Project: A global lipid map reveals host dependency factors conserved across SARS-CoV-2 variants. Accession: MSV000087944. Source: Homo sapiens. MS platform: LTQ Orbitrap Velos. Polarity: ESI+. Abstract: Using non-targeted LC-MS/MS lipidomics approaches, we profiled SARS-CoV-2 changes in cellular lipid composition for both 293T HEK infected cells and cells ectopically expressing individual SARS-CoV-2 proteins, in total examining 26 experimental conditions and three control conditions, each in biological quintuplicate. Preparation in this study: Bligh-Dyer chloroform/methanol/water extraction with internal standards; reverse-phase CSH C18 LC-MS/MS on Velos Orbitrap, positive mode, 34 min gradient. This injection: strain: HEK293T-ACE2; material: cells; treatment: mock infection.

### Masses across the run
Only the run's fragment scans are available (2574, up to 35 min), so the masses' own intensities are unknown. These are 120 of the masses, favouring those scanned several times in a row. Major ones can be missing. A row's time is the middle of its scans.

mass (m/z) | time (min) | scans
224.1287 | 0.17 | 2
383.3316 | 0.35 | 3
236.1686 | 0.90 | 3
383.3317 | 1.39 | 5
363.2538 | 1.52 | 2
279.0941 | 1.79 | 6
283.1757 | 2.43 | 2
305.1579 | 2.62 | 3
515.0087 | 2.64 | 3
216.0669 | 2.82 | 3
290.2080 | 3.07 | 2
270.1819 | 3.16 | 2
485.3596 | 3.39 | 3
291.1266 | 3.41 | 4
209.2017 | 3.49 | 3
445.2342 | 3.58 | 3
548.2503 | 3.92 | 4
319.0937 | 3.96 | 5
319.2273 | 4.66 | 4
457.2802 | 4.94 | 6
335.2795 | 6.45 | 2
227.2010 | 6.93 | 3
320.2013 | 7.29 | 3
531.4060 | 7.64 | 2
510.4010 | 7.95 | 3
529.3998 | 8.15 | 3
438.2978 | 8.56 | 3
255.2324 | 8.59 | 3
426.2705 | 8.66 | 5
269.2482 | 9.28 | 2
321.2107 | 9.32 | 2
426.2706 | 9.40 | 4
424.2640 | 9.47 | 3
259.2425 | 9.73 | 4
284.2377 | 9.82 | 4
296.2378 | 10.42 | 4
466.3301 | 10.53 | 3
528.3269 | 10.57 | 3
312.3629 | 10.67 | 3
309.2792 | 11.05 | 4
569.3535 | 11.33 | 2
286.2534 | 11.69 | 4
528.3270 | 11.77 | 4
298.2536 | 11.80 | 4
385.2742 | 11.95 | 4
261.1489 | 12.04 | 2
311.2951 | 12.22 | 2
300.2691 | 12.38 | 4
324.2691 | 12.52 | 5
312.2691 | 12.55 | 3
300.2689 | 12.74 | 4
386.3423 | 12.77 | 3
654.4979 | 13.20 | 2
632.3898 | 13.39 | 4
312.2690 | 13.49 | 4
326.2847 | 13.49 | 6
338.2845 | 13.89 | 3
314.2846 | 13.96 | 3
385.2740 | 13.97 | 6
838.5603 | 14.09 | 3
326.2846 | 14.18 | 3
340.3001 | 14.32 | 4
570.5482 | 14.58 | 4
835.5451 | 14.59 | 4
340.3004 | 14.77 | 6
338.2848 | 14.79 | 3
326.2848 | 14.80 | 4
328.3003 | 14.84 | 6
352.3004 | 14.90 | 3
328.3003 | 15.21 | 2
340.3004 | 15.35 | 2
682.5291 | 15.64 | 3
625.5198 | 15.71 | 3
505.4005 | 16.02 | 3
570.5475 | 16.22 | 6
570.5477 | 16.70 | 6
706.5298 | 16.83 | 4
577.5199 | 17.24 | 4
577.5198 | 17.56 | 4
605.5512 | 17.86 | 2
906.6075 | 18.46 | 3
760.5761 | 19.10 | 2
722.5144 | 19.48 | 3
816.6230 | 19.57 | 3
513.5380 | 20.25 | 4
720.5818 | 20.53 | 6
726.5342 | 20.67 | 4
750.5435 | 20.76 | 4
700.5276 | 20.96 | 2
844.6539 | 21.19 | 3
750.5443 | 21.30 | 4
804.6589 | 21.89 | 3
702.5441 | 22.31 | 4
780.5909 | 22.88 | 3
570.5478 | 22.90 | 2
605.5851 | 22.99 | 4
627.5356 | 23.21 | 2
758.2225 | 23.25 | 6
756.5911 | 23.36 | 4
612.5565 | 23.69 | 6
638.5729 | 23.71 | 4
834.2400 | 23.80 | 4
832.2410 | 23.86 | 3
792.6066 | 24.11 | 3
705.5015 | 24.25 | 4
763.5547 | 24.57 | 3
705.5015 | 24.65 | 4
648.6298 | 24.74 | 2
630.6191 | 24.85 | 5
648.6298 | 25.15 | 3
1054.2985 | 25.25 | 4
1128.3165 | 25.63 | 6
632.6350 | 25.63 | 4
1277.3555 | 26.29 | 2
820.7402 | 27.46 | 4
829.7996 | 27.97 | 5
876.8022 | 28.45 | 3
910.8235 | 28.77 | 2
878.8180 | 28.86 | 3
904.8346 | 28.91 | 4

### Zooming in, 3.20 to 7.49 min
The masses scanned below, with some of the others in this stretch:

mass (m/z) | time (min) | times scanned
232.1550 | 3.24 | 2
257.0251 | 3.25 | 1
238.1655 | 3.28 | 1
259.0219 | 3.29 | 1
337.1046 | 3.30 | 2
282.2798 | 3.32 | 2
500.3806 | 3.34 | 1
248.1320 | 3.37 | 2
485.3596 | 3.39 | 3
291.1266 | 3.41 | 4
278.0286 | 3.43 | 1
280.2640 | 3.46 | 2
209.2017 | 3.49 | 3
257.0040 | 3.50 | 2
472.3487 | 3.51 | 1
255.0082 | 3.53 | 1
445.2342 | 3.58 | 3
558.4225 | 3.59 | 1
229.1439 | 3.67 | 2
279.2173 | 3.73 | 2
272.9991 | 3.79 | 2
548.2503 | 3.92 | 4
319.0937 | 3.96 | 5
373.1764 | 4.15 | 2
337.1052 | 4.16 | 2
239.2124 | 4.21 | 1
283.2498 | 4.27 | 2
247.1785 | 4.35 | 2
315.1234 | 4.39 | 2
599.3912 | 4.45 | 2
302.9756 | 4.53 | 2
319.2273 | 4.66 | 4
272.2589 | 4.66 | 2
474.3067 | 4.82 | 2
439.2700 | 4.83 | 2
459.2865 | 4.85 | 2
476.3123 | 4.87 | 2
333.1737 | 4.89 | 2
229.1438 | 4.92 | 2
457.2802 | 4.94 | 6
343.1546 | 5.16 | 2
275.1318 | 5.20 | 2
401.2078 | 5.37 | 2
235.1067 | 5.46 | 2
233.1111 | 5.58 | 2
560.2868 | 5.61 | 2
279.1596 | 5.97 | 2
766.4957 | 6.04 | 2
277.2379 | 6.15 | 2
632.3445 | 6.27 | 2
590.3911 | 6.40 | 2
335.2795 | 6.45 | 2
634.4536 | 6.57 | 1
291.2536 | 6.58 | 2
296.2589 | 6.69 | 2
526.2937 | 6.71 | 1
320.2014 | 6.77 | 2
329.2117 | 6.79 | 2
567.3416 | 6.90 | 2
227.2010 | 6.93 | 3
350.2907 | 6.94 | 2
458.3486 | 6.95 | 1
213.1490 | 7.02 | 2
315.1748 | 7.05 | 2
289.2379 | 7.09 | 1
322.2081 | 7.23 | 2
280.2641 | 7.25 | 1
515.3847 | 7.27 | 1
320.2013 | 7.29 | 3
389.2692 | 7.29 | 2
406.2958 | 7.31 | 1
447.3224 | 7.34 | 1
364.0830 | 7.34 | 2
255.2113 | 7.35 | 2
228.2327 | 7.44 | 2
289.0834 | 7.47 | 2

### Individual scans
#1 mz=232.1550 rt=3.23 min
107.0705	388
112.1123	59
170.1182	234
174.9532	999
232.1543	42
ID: The ion is C11H22NO4+. This scan alone may not settle the call. Much of the strong signal is not assigned to this ion.

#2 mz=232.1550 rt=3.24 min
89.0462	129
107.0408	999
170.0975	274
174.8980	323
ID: Ion formula probably C11H22NO4+. This scan alone may not settle the call. Much of the strong signal is not assigned to this ion.

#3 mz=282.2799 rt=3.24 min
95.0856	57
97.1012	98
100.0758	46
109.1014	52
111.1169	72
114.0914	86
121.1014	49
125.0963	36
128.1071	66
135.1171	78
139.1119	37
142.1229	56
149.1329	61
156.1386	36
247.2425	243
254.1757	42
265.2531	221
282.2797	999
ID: A weak lead: FA 18:1 amide, C18H35NO, [M+H]+. Confidence 0.61.
Annotated peaks:
  282.2797: C18H36NO+ precursor
  265.2531: C18H33O+
  247.2425: C18H31+
  156.1386: C9H18NO+
  149.1329: C11H17+
  142.1229: C8H16NO+
  139.1119: C9H15O+
  135.1171: C10H15+
  128.1071: C7H14NO+
  125.0963: C8H13O+
  121.1014: C9H13+
  114.0914: C6H12NO+
  111.1169: C8H15+
  109.1014: C8H13+
  100.0758: C5H10NO+
  97.1012: C7H13+
  95.0856: C7H11+

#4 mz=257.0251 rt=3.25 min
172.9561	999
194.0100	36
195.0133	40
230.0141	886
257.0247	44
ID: C11H11Cl2N2O+; most likely C11H10Cl2N2O as [M+H]+. No structure assigned. Confidence 0.89. Class: Benzene and substituted derivatives.
Annotated peaks:
  257.0247: C11H11Cl2N2O+ precursor
  230.0141: C10H10Cl2NO+
  172.9561: C7H3Cl2O+

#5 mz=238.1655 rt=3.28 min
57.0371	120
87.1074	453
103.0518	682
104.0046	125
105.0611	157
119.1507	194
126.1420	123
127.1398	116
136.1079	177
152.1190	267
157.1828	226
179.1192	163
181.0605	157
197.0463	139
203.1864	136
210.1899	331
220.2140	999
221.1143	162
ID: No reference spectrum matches. No formula scored well. Small ions: 152.1190 C8H14N3+.

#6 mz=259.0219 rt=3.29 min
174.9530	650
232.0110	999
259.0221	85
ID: Ion formula probably C11H11Cl2N2O+. What was isolated is the M+2 isotope of that ion.

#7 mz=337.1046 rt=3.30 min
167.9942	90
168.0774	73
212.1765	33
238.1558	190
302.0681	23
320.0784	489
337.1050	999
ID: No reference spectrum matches. No formula scored well. Precursor loses NH3 to 320.0784. Small ions: 168.0774 C7H10N3O2+.

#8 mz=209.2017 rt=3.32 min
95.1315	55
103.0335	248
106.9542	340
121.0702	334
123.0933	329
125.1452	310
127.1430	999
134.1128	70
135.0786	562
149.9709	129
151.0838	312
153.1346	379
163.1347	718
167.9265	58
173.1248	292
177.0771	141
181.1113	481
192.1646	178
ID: Ion formula probably C13H25N2+. This scan alone may not settle the call. Much of the strong signal is not assigned to this ion.

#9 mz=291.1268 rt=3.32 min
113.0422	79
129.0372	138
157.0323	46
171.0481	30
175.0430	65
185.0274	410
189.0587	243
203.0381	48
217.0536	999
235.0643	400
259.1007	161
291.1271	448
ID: Ion formula probably C13H23O5S+. Confidence 0.66.
Annotated peaks:
  291.1271: C13H23O5S+ precursor
  259.1007: C12H19O4S+
  235.0643: C9H15O5S+
  217.0536: C9H13O4S+
  203.0381: C8H11O4S+
  189.0587: C8H13O3S+
  175.0430: C7H11O3S+
  157.0323: C7H9O2S+
  129.0372: C6H9OS+
  113.0422: C6H9S+

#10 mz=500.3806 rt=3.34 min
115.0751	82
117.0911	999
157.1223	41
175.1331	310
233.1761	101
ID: [M+NH4]+ of C24H50O9, probably PPG (8), CC(O)COC(C)COC(C)COC(C)COC(C)COC(C)COC(C)COC(C)CO. Confidence 0.75. Class: Organooxygen compounds.
Possible structures for C24H50O9 [M+NH4]+ (probability):
  0.75 PPG (8), CC(O)COC(C)COC(C)COC(C)COC(C)COC(C)COC(C)COC(C)CO
  0.05 OCCCOCCCOCCCOCCCOCCCOCCCOCCCOCCCO
  0.04 CC(O)COC(C)COC(C)COC(C)COCC(C)OCC(C)OCC(C)OCC(C)O
  0.16 other
Annotated peaks:
  233.1761: C12H25O4+
  175.1331: C9H19O3+
  157.1223: C9H17O2+
  117.0911: C6H13O2+
  115.0751: C6H11O2+

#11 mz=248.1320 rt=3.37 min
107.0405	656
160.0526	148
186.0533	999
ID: Ion formula probably C11H22NO3S+. This scan alone may not settle the call. Much of the strong signal is not assigned to this ion.

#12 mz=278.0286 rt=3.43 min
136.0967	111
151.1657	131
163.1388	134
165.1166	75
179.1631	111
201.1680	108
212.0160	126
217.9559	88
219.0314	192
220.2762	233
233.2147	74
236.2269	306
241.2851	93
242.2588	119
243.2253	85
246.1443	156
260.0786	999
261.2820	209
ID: The ion is C11H13NNaO2S2+. Another ion of the same compound would help confirm this. Much of the strong signal is not assigned to this ion.

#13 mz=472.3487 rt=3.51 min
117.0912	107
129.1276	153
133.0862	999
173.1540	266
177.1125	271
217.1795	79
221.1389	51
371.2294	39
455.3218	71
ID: [M+NH4]+ of C22H46O9; best candidate, uncertain: CCCCCCOCCOCCOCCOCCOCCOCCOCCOCCO. Confidence 0.66. Class: Organooxygen compounds.
Possible structures for C22H46O9 [M+NH4]+ (probability):
  0.66 CCCCCCOCCOCCOCCOCCOCCOCCOCCOCCO
  0.08 CCC(C)CCOCCOCCOCCOCCOCCOCCOCCOCCO
  0.26 other
Annotated peaks:
  455.3218: C22H47O9+
  221.1389: C10H21O5+
  217.1795: C12H25O3+
  177.1125: C8H17O4+
  173.1540: C10H21O2+
  133.0862: C6H13O3+
  129.1276: C8H17O+
  117.0912: C6H13O2+

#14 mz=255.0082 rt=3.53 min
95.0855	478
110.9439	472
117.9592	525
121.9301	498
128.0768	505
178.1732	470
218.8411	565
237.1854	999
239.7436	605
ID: Ion formula probably C10H11N2S3+. This scan alone may not settle the call.

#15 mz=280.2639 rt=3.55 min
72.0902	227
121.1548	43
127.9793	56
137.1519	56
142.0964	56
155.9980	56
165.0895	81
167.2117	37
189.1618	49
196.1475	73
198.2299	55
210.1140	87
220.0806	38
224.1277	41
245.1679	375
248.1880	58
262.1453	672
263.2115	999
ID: Ion formula probably C18H34NO+. Much of the strong signal is not assigned to this ion.

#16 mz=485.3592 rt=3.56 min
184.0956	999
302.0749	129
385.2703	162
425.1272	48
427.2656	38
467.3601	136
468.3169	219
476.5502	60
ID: The ion is C26H49N2O6+. This scan alone may not settle the call.

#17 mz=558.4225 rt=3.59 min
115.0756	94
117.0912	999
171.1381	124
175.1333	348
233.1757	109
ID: [M+NH4]+ of C27H56O10; best candidate, uncertain: PPG (9), CC(O)COC(C)COC(C)COC(C)COC(C)COC(C)COC(C)COC(C)COC(C)CO. Confidence 0.65. Class: Organooxygen compounds.
Possible structures for C27H56O10 [M+NH4]+ (probability):
  0.65 PPG (9), CC(O)COC(C)COC(C)COC(C)COC(C)COC(C)COC(C)COC(C)COC(C)CO
  0.35 other
Annotated peaks:
  233.1757: C12H25O4+
  175.1333: C9H19O3+
  171.1381: C10H19O2+
  117.0912: C6H13O2+
  115.0756: C6H11O2+

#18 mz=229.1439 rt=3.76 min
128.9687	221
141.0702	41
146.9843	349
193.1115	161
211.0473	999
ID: The ion is C12H21O4+. This scan alone may not settle the call. Much of the strong signal is not assigned to this ion.

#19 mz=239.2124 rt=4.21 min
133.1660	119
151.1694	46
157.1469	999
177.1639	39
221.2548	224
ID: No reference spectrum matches. Candidate ion formulas, none certain: C14H27N2O+ 0.39.

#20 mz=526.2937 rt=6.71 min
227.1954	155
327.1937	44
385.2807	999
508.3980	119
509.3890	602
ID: Ion formula probably C27H45NO7P+.

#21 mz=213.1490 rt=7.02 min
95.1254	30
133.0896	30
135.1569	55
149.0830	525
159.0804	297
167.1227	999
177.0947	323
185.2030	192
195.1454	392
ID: The ion is C12H21O3+. This scan alone may not settle the call. Much of the strong signal is not assigned to this ion.

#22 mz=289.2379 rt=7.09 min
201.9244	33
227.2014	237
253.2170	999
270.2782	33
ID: Ion formula probably C16H33O4+. Confidence 0.87.
Possible structures for C16H32O4 [M+H]+ (probability):
  0.10 10,16-dihydroxyhexadecanoic acid, O=C(O)CCCCCCCCC(O)CCCCCCO
  0.03 Diethylene glycol monolaurate, CCCCCCCCCCCC(=O)OCCOCCO
  0.87 other
Annotated peaks:
  253.2170: C16H29O2+
  227.2014: C14H27O2+

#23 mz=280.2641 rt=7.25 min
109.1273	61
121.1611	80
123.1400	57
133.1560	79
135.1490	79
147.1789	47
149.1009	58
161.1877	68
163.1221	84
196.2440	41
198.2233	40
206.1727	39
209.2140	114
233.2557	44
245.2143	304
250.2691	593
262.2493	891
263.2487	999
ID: Ion formula probably C18H34NO+. May be an in-source fragment. Much of the strong signal is not assigned to this ion.

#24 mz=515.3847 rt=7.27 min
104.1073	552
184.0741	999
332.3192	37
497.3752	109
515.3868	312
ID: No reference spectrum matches. No formula scored well. Precursor loses H2O to 497.3752. Small ions: 104.1073 C5H14NO+. Possible markers: 104.1073 (choline).

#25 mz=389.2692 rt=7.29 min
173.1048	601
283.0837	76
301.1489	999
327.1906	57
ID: The ion is C24H37O4+. This scan alone may not settle the call. Much of the strong signal is not assigned to this ion.

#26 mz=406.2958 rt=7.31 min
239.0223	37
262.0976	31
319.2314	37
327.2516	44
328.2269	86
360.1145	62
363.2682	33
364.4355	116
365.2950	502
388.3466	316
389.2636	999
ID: Ion formula probably C24H40NO4+.

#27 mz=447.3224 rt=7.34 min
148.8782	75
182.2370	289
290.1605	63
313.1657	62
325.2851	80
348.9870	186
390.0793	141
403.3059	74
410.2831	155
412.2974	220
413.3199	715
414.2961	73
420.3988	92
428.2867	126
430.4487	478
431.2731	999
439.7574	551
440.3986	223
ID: Ion formula probably C26H43N2O4+. Another ion of the same compound would help confirm this. Much of the strong signal is not assigned to this ion.

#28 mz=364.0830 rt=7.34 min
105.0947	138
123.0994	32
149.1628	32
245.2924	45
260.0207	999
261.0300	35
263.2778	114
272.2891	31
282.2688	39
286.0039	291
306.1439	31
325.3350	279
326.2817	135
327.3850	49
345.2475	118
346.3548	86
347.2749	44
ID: The ion is C21H18NOS2+. This scan alone may not settle the call. Much of the strong signal is not assigned to this ion.

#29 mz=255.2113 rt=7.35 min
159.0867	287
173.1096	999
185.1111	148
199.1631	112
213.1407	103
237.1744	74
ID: The ion is C19H27+. This scan alone may not settle the call. Much of the strong signal is not assigned to this ion.

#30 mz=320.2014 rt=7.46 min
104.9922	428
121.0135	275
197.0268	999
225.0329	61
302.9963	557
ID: Ion formula probably C22H26NO+. This scan alone may not settle the call. Much of the strong signal is not assigned to this ion.

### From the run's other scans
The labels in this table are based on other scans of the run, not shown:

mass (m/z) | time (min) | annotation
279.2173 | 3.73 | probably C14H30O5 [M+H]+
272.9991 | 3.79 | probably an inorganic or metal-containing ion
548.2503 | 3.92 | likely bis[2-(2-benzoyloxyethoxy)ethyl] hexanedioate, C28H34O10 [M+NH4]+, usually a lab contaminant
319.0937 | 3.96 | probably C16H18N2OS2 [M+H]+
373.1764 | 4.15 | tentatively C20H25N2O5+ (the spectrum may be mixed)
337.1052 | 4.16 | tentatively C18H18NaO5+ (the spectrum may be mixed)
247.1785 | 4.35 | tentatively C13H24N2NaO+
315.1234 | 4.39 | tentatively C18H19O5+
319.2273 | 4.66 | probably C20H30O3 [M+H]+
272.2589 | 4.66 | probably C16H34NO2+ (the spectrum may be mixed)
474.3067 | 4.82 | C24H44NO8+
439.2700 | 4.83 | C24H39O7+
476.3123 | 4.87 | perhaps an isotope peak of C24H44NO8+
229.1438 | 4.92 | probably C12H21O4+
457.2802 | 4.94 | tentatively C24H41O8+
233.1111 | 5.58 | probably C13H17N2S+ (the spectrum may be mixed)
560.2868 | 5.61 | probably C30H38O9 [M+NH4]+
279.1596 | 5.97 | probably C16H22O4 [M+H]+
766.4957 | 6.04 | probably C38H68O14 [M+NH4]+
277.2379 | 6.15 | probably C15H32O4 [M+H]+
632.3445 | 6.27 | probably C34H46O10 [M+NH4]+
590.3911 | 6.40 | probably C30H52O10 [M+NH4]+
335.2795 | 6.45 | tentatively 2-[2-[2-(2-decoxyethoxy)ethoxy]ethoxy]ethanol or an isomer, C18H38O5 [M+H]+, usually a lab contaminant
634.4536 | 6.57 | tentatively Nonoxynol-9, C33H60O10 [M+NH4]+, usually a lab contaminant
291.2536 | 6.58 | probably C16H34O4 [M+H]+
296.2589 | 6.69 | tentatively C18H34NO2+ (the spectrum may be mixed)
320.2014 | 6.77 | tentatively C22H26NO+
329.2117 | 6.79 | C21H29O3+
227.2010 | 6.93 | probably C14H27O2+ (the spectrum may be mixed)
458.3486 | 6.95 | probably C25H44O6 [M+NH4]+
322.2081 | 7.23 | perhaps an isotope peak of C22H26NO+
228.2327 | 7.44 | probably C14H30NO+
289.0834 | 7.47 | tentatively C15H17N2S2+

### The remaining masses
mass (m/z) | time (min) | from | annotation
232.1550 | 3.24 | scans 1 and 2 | probably C11H22NO4+ (the spectrum may be mixed)
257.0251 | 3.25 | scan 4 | probably C11H10Cl2N2O [M+H]+
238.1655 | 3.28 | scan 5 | unassigned
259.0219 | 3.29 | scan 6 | perhaps an isotope peak of C11H11Cl2N2O+
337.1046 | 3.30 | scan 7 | unassigned
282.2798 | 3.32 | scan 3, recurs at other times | tentatively FA 18:1 amide, C18H35NO [M+H]+, usually a lab contaminant (perhaps background, or a peak's tail)
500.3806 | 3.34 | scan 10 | likely PPG (8), C24H50O9 [M+NH4]+, usually a lab contaminant
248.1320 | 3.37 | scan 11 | tentatively C11H22NO3S+ (the spectrum may be mixed)
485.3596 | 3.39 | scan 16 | probably C26H49N2O6+
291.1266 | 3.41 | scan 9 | tentatively C13H23O5S+
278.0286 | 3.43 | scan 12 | probably C11H13NNaO2S2+ (the spectrum may be mixed)
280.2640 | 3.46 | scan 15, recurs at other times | tentatively C18H34NO+ (the spectrum may be mixed) (perhaps background, or a peak's tail)
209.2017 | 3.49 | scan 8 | tentatively C13H25N2+ (the spectrum may be mixed)
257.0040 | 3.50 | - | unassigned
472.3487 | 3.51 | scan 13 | tentatively CCCCCCOCCOCCOCCOCCOCCOCCOCCOCCO, C22H46O9 [M+NH4]+, usually a lab contaminant
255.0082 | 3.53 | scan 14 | tentatively C10H11N2S3+
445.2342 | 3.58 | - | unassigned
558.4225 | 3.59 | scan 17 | tentatively PPG (9), C27H56O10 [M+NH4]+, usually a lab contaminant
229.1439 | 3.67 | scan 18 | probably C12H21O4+ (the spectrum may be mixed)
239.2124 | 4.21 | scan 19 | unassigned
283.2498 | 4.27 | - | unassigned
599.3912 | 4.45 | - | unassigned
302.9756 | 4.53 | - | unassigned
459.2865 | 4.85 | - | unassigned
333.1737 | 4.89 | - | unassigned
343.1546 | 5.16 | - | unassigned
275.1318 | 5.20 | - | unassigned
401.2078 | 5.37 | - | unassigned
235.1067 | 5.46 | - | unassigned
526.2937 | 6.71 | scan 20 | tentatively C27H45NO7P+
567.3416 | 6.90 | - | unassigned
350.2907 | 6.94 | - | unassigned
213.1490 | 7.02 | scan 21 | probably C12H21O3+ (the spectrum may be mixed)
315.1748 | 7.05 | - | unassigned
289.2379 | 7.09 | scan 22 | tentatively C16H33O4+
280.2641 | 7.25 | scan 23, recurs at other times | tentatively C18H34NO+ (the spectrum may be mixed) (perhaps background, or a peak's tail)
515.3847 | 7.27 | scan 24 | unassigned
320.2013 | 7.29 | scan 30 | tentatively C22H26NO+ (the spectrum may be mixed)
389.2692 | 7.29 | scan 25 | probably C24H37O4+ (the spectrum may be mixed)
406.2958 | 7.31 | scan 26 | tentatively C24H40NO4+
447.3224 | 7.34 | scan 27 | tentatively C26H43N2O4+ (the spectrum may be mixed)
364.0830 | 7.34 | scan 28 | probably C21H18NOS2+ (the spectrum may be mixed)
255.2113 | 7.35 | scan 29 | probably C19H27+ (the spectrum may be mixed)